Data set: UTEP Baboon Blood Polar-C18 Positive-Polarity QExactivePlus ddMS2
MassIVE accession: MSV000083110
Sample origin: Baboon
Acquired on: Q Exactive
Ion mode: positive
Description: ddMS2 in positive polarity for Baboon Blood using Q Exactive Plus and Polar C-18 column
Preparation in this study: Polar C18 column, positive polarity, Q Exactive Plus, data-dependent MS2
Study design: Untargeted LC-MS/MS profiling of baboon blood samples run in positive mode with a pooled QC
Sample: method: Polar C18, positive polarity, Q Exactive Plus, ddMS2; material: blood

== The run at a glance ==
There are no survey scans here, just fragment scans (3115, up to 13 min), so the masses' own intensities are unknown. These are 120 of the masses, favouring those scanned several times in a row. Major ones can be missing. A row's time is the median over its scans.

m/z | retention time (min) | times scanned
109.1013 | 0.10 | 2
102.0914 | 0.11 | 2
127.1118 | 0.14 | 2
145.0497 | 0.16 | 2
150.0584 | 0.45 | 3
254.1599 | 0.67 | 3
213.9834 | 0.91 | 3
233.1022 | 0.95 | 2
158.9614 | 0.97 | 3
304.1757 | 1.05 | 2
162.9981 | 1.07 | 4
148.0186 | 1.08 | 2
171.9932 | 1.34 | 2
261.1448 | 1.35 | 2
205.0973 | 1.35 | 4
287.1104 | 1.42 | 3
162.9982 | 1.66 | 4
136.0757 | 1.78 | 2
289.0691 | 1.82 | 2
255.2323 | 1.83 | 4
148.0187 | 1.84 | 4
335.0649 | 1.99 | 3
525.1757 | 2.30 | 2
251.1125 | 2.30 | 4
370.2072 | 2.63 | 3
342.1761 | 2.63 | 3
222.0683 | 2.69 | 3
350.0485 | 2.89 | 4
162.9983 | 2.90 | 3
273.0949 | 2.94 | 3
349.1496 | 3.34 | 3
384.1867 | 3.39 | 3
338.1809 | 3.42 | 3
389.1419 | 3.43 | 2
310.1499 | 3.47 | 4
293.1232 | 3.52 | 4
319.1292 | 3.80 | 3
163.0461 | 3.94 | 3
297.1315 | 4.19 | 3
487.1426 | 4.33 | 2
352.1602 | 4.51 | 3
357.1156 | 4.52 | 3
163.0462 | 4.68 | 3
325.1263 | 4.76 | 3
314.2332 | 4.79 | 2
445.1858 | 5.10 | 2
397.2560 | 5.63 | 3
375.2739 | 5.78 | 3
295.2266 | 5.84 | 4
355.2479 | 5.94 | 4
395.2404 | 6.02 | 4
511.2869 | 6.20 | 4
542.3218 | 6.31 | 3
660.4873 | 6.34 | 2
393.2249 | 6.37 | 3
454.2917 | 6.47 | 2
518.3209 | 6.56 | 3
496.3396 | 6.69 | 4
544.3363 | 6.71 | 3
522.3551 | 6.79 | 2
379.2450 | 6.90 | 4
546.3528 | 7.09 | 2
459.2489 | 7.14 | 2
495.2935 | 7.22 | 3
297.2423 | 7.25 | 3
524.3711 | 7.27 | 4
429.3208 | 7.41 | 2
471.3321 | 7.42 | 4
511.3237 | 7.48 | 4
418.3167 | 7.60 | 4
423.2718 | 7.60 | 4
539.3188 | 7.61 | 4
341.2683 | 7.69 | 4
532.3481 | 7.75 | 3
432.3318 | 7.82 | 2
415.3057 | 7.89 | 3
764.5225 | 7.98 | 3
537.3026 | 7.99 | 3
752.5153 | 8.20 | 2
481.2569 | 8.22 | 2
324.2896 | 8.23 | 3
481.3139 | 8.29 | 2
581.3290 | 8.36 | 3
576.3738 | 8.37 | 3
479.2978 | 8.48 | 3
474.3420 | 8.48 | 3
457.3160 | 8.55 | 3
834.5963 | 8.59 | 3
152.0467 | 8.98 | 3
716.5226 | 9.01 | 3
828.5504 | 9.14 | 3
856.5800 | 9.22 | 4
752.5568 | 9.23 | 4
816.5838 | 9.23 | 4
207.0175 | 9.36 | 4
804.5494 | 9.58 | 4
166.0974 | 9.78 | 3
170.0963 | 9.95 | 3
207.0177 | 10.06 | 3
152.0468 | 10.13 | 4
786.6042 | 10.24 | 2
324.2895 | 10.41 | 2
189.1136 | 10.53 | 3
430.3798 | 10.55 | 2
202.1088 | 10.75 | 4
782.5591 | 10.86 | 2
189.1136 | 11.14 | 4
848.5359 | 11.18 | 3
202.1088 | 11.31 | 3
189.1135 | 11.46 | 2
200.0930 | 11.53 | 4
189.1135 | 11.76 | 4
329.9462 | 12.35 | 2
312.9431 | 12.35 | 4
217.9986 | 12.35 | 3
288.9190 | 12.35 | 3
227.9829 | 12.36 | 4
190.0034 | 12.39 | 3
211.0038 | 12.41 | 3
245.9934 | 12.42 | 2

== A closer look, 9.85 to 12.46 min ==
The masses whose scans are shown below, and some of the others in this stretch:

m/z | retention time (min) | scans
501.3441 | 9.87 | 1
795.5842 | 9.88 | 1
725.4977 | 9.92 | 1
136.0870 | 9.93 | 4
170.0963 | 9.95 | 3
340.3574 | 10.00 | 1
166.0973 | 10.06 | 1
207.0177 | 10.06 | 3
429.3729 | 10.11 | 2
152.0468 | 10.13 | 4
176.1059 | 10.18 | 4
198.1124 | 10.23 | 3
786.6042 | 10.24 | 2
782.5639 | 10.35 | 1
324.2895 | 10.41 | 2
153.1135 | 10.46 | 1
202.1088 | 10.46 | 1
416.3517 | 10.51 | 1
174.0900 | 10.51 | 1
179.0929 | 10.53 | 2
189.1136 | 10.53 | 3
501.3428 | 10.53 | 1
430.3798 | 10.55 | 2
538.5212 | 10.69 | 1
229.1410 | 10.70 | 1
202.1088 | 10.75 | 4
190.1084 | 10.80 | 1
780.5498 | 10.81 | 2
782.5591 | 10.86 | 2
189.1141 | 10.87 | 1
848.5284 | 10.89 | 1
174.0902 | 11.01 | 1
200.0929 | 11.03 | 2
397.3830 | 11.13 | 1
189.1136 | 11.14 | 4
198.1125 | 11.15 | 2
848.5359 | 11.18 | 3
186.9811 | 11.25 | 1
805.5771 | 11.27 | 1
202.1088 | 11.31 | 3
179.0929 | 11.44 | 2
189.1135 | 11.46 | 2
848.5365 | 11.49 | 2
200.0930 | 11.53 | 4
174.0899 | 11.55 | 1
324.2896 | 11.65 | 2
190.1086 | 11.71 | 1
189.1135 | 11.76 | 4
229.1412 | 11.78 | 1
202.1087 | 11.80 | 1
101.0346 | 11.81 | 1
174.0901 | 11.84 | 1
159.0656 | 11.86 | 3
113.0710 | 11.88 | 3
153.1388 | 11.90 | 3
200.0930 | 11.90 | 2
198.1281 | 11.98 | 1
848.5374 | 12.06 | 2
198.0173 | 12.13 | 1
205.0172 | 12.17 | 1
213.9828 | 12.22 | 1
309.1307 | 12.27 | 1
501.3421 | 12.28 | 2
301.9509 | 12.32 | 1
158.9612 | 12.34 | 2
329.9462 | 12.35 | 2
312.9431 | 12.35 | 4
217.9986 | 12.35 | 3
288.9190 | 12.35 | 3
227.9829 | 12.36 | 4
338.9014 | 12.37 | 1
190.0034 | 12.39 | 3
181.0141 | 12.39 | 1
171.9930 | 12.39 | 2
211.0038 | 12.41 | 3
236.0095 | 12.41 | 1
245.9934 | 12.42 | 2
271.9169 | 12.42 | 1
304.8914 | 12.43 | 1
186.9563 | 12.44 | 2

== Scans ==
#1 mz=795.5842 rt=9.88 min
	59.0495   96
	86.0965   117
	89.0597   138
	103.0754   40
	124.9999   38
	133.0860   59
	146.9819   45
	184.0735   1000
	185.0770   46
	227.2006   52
Probably PC 33:1;O2, C41H80NO10P, as [M+NH4]+. Estimated probability 0.74.
Fragment ions: m/z 59.0495 C3H7O+ | m/z 86.0965 C5H12N+ | m/z 184.0735 C5H15NO4P+ | m/z 227.2006 C14H27O2+

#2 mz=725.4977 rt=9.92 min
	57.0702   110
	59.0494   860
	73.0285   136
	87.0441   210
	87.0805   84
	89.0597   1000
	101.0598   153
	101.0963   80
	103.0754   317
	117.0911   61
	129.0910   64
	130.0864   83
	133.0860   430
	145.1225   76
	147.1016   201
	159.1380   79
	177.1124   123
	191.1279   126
Low-mass fragments fit 159.1380 C9H19O2+, 147.1016 C7H15O3+, 145.1225 C8H17O2+, 133.0860 C6H13O3+, 130.0864 C6H12NO2+, 129.0910 C7H13O2+, 117.0911 C6H13O2+, 103.0754 C5H11O2+, 101.0963 C6H13O+, 101.0598 C5H9O2+, 89.0597 C4H9O2+, 87.0805 C5H11O+, 87.0441 C4H7O2+, 73.0285 C3H5O2+, 59.0494 C3H7O+, 57.0702 C4H9+. Possible markers: 133.0860 (polyethylene glycol unit), 89.0597 (polyethylene glycol unit). No formula scored well. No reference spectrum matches.

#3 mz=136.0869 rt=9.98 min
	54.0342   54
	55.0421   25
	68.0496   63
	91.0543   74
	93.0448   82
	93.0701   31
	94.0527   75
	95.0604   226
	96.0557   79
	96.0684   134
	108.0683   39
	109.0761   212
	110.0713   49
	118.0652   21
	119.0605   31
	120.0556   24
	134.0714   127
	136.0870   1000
The ion is C7H10N3+. Estimated probability 1.00.
Fragment ions: m/z 54.0342 C3H4N+ | m/z 68.0496 C4H6N+ | m/z 93.0448 C5H5N2+ | m/z 94.0527 C5H6N2+• | m/z 95.0604 C5H7N2+ | m/z 96.0557 C4H6N3+ | m/z 108.0683 C6H8N2+• | m/z 109.0761 C6H9N2+ | m/z 110.0713 C5H8N3+ | m/z 119.0605 C7H7N2+ | m/z 120.0556 C6H6N3+ | m/z 136.0870 C7H10N3+ (precursor)

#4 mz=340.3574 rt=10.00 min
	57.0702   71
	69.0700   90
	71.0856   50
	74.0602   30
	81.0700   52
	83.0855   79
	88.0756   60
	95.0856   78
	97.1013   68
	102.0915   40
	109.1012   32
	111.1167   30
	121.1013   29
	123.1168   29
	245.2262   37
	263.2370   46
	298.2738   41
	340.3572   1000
C22H46NO+; most likely C22H45NO as [M+H]+. No structure assigned. Estimated probability 0.73.
Candidates for C22H45NO [M+H]+, with the chance of each: Docosanamide, CCCCCCCCCCCCCCCCCCCCCC(N)=O (0.23) | not listed (0.77)
Fragment ions: m/z 57.0702 C4H9+ | m/z 69.0700 C5H9+ | m/z 71.0856 C5H11+ | m/z 74.0602 C3H8NO+ | m/z 81.0700 C6H9+ | m/z 83.0855 C6H11+ | m/z 88.0756 C4H10NO+ | m/z 95.0856 C7H11+ | m/z 97.1013 C7H13+ | m/z 102.0915 C5H12NO+ | m/z 109.1012 C8H13+ | m/z 111.1167 C8H15+ | m/z 121.1013 C9H13+ | m/z 123.1168 C9H15+ | m/z 340.3572 C22H46NO+ (precursor)

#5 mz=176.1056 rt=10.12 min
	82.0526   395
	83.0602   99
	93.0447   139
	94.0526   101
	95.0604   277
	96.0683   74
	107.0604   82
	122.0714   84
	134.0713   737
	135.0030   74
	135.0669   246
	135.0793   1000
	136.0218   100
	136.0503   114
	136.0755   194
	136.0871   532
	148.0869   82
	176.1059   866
Low-mass fragments fit 148.0869 C8H10N3+, 136.0871 C7H10N3+, 136.0755 C8H10NO+, 135.0669 C6H7N4+, 134.0713 C7H8N3+, 122.0714 C6H8N3+, 107.0604 C6H7N2+. Possible markers: 136.0755 (tyrosine immonium). No formula scored well. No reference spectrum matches.

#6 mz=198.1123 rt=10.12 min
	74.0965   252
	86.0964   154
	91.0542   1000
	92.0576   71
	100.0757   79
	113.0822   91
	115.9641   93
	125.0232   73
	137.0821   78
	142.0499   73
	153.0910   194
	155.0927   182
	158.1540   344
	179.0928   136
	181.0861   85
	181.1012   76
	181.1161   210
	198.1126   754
The ion is C10H16NO3+. Estimated probability 1.00.
Fragment ions: m/z 74.0965 C4H12N+ | m/z 86.0964 C5H12N+ | m/z 91.0542 C7H7+ | m/z 100.0757 C5H10NO+ | m/z 125.0232 C6H5O3+ | m/z 142.0499 C6H8NO3+ | m/z 153.0910 C9H13O2+ | m/z 181.0861 C10H13O3+ | m/z 198.1126 C10H16NO3+ (precursor)

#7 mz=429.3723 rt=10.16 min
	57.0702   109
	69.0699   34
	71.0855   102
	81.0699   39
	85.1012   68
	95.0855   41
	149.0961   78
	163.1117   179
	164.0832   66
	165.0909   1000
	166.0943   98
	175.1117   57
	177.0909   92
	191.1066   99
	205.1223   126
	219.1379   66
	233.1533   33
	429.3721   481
The ion is C29H49O2+. Estimated probability 0.99. Likely class: Prenol lipids.
Fragment ions: m/z 57.0702 C4H9+ | m/z 71.0855 C5H11+ | m/z 85.1012 C6H13+ | m/z 95.0855 C7H11+ | m/z 149.0961 C10H13O+ | m/z 163.1117 C11H15O+ | m/z 165.0909 C10H13O2+ | m/z 175.1117 C12H15O+ | m/z 177.0909 C11H13O2+ | m/z 191.1066 C12H15O2+ | m/z 205.1223 C13H17O2+ | m/z 219.1379 C14H19O2+ | m/z 429.3721 C29H49O2+ (precursor)

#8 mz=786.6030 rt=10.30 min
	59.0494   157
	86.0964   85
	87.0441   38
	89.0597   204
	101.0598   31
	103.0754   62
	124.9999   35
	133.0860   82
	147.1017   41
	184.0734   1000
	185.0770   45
phosphatidylcholine; PC 36:2; C44H84NO8P; [M+H]+. Sum composition; the individual chains are not resolved.
Fragment ions: m/z 59.0494 C3H7O+ | m/z 86.0964 C5H12N+ | m/z 103.0754 C5H11O2+ | m/z 147.1017 C7H15O3+ | m/z 184.0734 C5H15NO4P+

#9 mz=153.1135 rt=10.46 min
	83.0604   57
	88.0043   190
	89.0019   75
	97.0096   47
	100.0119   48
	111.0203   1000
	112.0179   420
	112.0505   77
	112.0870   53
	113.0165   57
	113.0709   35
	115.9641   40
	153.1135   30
The ion is C7H13N4+. This ion alone may not settle the call. Some main peaks are unassigned, so the spectrum may be mixed.

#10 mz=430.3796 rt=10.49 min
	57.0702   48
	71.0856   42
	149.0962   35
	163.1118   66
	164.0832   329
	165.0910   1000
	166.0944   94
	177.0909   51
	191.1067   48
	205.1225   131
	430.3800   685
Low-mass fragments fit 163.1118 C11H15O+. No formula scored well. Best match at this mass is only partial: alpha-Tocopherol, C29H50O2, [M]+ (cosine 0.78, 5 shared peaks).

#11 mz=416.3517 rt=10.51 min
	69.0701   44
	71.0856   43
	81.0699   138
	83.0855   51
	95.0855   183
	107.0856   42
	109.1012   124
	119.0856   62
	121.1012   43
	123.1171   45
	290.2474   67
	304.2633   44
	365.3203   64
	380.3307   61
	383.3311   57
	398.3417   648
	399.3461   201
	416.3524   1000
C27H46NO2+; most likely C27H45NO2 as [M+H]+. No structure assigned. Estimated probability 0.82. Likely class: Steroids and steroid derivatives.
Candidates for C27H45NO2 [M+H]+, with the chance of each: CC(C)CCCC(C)C1CCC2C3CCC4CC(=NO)C5OC5C4(C)C3CCC12C (0.15) | CC(C)CCCC(C)C1CCC2C3CC(=NO)C4=CC(O)CCC4(C)C3CCC12C (0.13) | CC(C)CCCC(C)C1CCC2C3C(=NO)C=C4CC(O)CCC4(C)C3CCC12C (0.13) | not listed (0.59)
Fragment ions: m/z 69.0701 C5H9+ | m/z 71.0856 C5H11+ | m/z 81.0699 C6H9+ | m/z 83.0855 C6H11+ | m/z 95.0855 C7H11+ | m/z 107.0856 C8H11+ | m/z 109.1012 C8H13+ | m/z 119.0856 C9H11+ | m/z 121.1012 C9H13+ | m/z 123.1171 C9H15+ | m/z 290.2474 C19H32NO+ | m/z 304.2633 C20H34NO+ | m/z 380.3307 C27H42N+ | m/z 398.3417 C27H44NO+ | m/z 416.3524 C27H46NO2+ (precursor)

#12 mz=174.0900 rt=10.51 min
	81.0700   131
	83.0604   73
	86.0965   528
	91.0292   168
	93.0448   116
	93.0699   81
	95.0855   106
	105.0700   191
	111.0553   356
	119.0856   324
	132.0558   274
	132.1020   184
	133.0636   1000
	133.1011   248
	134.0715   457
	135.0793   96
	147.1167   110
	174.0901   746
Low-mass fragments fit 134.0715 C7H8N3+, 132.0558 C7H6N3+, 119.0856 C9H11+, 105.0700 C8H9+, 95.0855 C7H11+, 93.0699 C7H9+, 86.0965 C5H12N+, 81.0700 C6H9+. Possible markers: 86.0965 (leucine or isoleucine immonium). No formula scored well. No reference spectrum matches.

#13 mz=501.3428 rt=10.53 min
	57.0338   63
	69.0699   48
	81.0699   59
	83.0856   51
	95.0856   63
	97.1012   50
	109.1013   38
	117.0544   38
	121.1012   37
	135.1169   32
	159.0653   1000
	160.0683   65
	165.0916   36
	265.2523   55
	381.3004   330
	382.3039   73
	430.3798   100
C27H49O8+; most likely C27H48O8 as [M+H]+. No structure assigned. Estimated probability 0.99.
Fragment ions: m/z 57.0338 C3H5O+ | m/z 69.0699 C5H9+ | m/z 81.0699 C6H9+ | m/z 83.0856 C6H11+ | m/z 95.0856 C7H11+ | m/z 97.1012 C7H13+ | m/z 159.0653 C7H11O4+ | m/z 265.2523 C18H33O+ | m/z 381.3004 C23H41O4+

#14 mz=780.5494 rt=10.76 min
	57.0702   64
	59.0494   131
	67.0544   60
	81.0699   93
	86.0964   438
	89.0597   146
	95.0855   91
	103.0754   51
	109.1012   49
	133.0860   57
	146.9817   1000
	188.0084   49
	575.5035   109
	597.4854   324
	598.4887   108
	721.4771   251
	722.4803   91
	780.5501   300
C42H80NNaO8P+; most likely C42H80NO8P as [M+Na]+. No structure assigned. Estimated probability 0.86. Likely class: Glycerophospholipids.
Fragment ions: m/z 57.0702 C4H9+ | m/z 59.0494 C3H7O+ | m/z 67.0544 C5H7+ | m/z 81.0699 C6H9+ | m/z 86.0964 C5H12N+ | m/z 95.0855 C7H11+ | m/z 103.0754 C5H11O2+ | m/z 109.1012 C8H13+ | m/z 146.9817 C2H5NaO4P+ | m/z 188.0084 C4H8NNaO4P+ | m/z 575.5035 C37H67O4+ | m/z 721.4771 C39H71NaO8P+ | m/z 780.5501 C42H80NNaO8P+ (precursor)

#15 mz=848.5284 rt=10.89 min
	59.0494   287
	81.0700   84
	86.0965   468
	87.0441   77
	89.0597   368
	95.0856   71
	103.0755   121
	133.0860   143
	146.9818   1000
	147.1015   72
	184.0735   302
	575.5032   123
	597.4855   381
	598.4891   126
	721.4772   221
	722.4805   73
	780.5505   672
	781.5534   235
Low-mass fragments fit 147.1015 C7H15O3+, 133.0860 C6H13O3+, 103.0755 C5H11O2+, 95.0856 C7H11+, 89.0597 C4H9O2+, 87.0441 C4H7O2+, 86.0965 C5H12N+, 81.0700 C6H9+, 59.0494 C3H7O+. Possible markers: 89.0597 (polyethylene glycol unit). No formula scored well. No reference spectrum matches.

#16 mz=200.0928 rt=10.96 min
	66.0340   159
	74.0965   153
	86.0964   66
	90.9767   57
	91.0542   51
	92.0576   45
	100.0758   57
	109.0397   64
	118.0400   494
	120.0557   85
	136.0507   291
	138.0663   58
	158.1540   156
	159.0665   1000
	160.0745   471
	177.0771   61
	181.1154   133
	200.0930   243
Best ion formula, uncertain: C10H10N5+. Estimated probability 0.79.
Fragment ions: m/z 66.0340 C4H4N+ | m/z 91.0542 C7H7+ | m/z 118.0400 C6H4N3+ | m/z 120.0557 C6H6N3+ | m/z 159.0665 C8H7N4+ | m/z 160.0745 C8H8N4+• | m/z 200.0930 C10H10N5+ (precursor)

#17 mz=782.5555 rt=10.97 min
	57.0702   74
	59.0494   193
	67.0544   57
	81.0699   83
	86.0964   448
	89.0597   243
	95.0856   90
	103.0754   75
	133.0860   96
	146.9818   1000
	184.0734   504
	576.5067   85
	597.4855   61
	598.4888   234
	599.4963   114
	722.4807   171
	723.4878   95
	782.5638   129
Low-mass fragments fit 133.0860 C6H13O3+, 103.0754 C5H11O2+, 95.0856 C7H11+, 89.0597 C4H9O2+, 86.0964 C5H12N+, 81.0699 C6H9+, 67.0544 C5H7+, 59.0494 C3H7O+, 57.0702 C4H9+. Possible markers: 89.0597 (polyethylene glycol unit). No formula scored well. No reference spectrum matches.

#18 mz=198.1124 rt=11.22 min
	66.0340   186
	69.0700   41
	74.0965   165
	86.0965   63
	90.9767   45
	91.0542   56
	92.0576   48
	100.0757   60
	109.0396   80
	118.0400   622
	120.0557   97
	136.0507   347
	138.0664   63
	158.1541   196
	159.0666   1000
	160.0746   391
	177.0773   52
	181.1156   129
Best ion formula, uncertain: C10H16NO3+.

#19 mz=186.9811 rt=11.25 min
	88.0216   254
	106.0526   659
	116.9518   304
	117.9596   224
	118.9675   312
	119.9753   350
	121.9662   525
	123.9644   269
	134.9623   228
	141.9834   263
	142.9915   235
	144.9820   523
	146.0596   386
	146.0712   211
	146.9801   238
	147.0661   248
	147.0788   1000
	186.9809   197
Neutral losses: CO2 to 142.9915. No formula scored well. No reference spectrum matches.

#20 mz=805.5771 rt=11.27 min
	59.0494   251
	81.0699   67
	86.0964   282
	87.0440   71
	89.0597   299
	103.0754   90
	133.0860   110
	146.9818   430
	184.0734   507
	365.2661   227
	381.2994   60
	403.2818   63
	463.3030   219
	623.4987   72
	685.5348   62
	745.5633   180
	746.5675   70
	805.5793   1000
Low-mass fragments fit 133.0860 C6H13O3+, 103.0754 C5H11O2+, 89.0597 C4H9O2+, 87.0440 C4H7O2+, 86.0964 C5H12N+, 81.0699 C6H9+, 59.0494 C3H7O+. Possible markers: 133.0860 (polyethylene glycol unit), 89.0597 (polyethylene glycol unit). No formula scored well. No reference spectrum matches.

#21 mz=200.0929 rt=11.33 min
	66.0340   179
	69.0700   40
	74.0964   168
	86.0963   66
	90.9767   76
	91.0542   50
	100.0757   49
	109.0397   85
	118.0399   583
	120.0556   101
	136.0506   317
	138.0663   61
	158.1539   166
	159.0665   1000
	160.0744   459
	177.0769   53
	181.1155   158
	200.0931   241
Best ion formula, uncertain: C10H10N5+. Estimated probability 0.79.
Fragment ions: m/z 66.0340 C4H4N+ | m/z 91.0542 C7H7+ | m/z 118.0399 C6H4N3+ | m/z 120.0556 C6H6N3+ | m/z 159.0665 C8H7N4+ | m/z 160.0744 C8H8N4+• | m/z 200.0931 C10H10N5+ (precursor)

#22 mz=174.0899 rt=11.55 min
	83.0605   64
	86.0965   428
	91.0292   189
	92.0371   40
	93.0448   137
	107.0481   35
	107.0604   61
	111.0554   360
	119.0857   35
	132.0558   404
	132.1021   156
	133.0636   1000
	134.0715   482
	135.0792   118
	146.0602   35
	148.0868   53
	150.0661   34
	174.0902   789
Low-mass fragments fit 134.0715 C7H8N3+, 132.0558 C7H6N3+, 107.0604 C6H7N2+, 86.0965 C5H12N+. Possible markers: 86.0965 (leucine or isoleucine immonium). No formula scored well. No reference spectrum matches.

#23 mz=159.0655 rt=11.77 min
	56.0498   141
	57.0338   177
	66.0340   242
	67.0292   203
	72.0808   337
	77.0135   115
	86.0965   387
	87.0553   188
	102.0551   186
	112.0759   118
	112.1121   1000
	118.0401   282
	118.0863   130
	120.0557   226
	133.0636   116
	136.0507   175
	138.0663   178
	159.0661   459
Low-mass fragments fit 120.0557 C6H6N3+, 118.0401 C6H4N3+, 102.0551 C4H8NO2+, 87.0553 C3H7N2O+, 67.0292 C3H3N2+, 66.0340 C4H4N+, 57.0338 C3H5O+, 56.0498 C3H6N+. No formula scored well. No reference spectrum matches.

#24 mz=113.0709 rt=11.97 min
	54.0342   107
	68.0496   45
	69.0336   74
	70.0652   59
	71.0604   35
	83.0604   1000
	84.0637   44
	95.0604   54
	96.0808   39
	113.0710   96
C5H9N2O+; most likely C5H8N2O as [M+H]+. No structure assigned. Estimated probability 0.75.
Fragment ions: m/z 54.0342 C3H4N+ | m/z 68.0496 C4H6N+ | m/z 69.0336 C4H5O+ | m/z 70.0652 C4H8N+ | m/z 83.0604 C4H7N2+ | m/z 95.0604 C5H7N2+ | m/z 113.0710 C5H9N2O+ (precursor)

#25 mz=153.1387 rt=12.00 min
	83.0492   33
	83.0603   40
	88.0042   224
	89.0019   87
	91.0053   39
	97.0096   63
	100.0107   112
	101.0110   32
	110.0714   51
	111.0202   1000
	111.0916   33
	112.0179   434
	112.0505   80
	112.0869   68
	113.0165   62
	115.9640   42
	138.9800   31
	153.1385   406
The ion is C9H17N2+. This ion alone may not settle the call. Some main peaks are unassigned, so the spectrum may be mixed.

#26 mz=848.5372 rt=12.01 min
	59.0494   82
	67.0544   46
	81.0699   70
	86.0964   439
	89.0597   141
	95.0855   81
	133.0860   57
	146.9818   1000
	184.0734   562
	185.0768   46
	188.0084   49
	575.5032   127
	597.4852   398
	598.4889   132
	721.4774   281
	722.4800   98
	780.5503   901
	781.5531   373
Low-mass fragments fit 133.0860 C6H13O3+, 95.0855 C7H11+, 89.0597 C4H9O2+, 86.0964 C5H12N+, 81.0699 C6H9+, 59.0494 C3H7O+. No formula scored well. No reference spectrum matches.

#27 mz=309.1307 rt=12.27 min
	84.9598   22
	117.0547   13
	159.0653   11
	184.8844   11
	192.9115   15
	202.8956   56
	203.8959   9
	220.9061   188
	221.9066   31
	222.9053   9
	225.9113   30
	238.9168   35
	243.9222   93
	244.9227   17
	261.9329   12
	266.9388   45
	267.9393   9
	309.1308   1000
Best ion formula, uncertain: C14H22NaO6+. The call may need more than this one scan.

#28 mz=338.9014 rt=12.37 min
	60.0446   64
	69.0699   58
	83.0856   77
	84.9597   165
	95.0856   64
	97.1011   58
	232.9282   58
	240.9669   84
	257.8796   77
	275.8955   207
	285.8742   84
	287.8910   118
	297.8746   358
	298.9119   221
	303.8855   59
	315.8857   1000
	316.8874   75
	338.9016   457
Likely inorganic or metal-containing ion. Estimated probability 0.80.

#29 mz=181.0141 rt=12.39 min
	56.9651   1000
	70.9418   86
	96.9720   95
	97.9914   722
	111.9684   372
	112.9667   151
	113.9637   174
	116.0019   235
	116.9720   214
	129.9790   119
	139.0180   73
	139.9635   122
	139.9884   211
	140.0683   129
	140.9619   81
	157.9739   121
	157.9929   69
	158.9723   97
Likely inorganic or metal-containing ion. Estimated probability 0.80.

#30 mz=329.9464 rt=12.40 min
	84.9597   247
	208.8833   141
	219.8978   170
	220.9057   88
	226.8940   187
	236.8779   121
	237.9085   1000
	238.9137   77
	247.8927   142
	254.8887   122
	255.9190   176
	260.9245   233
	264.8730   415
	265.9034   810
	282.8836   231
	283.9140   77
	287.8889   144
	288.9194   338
Likely inorganic or metal-containing ion. Estimated probability 0.80.

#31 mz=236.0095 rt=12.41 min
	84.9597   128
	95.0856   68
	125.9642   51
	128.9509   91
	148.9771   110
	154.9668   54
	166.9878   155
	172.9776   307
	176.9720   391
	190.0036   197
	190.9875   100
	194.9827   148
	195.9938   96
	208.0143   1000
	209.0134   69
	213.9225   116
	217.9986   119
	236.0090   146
Neutral losses: H2O to 217.9986, CO to 208.0143, CH2O2 to 190.0036. No formula scored well. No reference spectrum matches.

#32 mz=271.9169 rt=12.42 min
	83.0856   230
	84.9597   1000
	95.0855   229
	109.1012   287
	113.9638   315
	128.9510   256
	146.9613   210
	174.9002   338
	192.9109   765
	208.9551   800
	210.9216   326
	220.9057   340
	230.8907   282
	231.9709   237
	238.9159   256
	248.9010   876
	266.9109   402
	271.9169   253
Likely inorganic or metal-containing ion. Estimated probability 0.80.

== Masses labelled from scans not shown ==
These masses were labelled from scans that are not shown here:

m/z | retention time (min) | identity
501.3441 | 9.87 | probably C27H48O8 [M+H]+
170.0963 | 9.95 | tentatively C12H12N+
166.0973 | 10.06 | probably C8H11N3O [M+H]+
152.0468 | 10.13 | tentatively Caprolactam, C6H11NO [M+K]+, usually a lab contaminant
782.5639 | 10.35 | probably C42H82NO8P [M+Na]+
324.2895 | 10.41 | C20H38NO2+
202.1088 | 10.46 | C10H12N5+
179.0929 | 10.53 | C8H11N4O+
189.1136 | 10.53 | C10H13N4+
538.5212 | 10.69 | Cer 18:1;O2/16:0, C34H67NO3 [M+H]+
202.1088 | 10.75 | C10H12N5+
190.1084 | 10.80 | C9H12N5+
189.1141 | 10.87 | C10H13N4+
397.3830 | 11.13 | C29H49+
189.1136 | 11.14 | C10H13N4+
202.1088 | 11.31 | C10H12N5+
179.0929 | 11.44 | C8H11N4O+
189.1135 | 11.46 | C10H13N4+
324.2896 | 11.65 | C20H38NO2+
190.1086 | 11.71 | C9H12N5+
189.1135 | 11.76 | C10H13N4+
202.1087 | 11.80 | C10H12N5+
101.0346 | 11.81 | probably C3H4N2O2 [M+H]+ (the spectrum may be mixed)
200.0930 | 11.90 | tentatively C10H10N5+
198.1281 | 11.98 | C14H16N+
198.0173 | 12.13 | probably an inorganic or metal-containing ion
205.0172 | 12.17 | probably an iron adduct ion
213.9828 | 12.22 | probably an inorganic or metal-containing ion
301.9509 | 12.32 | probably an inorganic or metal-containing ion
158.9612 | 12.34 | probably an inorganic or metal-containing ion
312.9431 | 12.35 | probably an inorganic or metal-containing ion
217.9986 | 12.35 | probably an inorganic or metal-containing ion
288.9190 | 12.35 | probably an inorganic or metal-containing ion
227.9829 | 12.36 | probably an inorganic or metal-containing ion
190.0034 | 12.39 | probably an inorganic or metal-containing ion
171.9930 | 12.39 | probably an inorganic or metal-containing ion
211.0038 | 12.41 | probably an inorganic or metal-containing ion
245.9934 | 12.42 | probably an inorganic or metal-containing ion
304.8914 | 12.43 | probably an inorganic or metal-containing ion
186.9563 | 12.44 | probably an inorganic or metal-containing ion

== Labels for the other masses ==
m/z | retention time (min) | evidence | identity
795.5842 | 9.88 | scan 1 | likely PC 33:1;O2, C41H80NO10P [M+NH4]+
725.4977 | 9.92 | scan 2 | unknown
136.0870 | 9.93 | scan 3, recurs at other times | C7H10N3+ (perhaps background, or a peak's tail)
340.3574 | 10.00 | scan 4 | probably C22H45NO [M+H]+
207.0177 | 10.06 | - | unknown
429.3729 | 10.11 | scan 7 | C29H49O2+
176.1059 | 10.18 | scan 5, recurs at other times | unknown (perhaps background, or a peak's tail)
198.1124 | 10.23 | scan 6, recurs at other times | C10H16NO3+ (perhaps background, or a peak's tail)
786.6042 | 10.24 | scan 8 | PC 36:2, C44H84NO8P [M+H]+
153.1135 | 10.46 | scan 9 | probably C7H13N4+ (the spectrum may be mixed)
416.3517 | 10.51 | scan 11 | probably C27H45NO2 [M+H]+
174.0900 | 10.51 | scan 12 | unknown
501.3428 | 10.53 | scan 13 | probably C27H48O8 [M+H]+
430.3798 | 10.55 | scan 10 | unknown
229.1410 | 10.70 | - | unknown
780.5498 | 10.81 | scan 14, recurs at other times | probably C42H80NO8P [M+Na]+ (perhaps background, or a peak's tail)
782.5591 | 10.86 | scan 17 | unknown
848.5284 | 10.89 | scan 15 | unknown
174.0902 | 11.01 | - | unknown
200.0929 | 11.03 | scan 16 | tentatively C10H10N5+
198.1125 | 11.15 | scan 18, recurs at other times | tentatively C10H16NO3+ (perhaps background, or a peak's tail)
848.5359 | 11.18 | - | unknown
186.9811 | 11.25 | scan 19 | unknown
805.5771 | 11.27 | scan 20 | unknown
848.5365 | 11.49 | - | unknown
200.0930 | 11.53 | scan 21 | tentatively C10H10N5+
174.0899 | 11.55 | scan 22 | unknown
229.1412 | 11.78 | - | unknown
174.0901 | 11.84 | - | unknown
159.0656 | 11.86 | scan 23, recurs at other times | unknown (perhaps background, or a peak's tail)
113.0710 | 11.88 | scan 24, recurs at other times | probably C5H8N2O [M+H]+ (perhaps background, or a peak's tail)
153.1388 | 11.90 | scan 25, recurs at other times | probably C9H17N2+ (the spectrum may be mixed) (perhaps background, or a peak's tail)
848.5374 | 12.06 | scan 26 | unknown
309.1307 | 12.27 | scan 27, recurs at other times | tentatively C14H22NaO6+ (perhaps background, or a peak's tail)
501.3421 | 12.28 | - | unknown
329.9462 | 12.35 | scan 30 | probably an inorganic or metal-containing ion
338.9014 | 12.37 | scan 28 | probably an inorganic or metal-containing ion
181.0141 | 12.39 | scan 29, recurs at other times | probably an inorganic or metal-containing ion (perhaps background, or a peak's tail)
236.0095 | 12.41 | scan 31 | unknown
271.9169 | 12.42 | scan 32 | probably an inorganic or metal-containing ion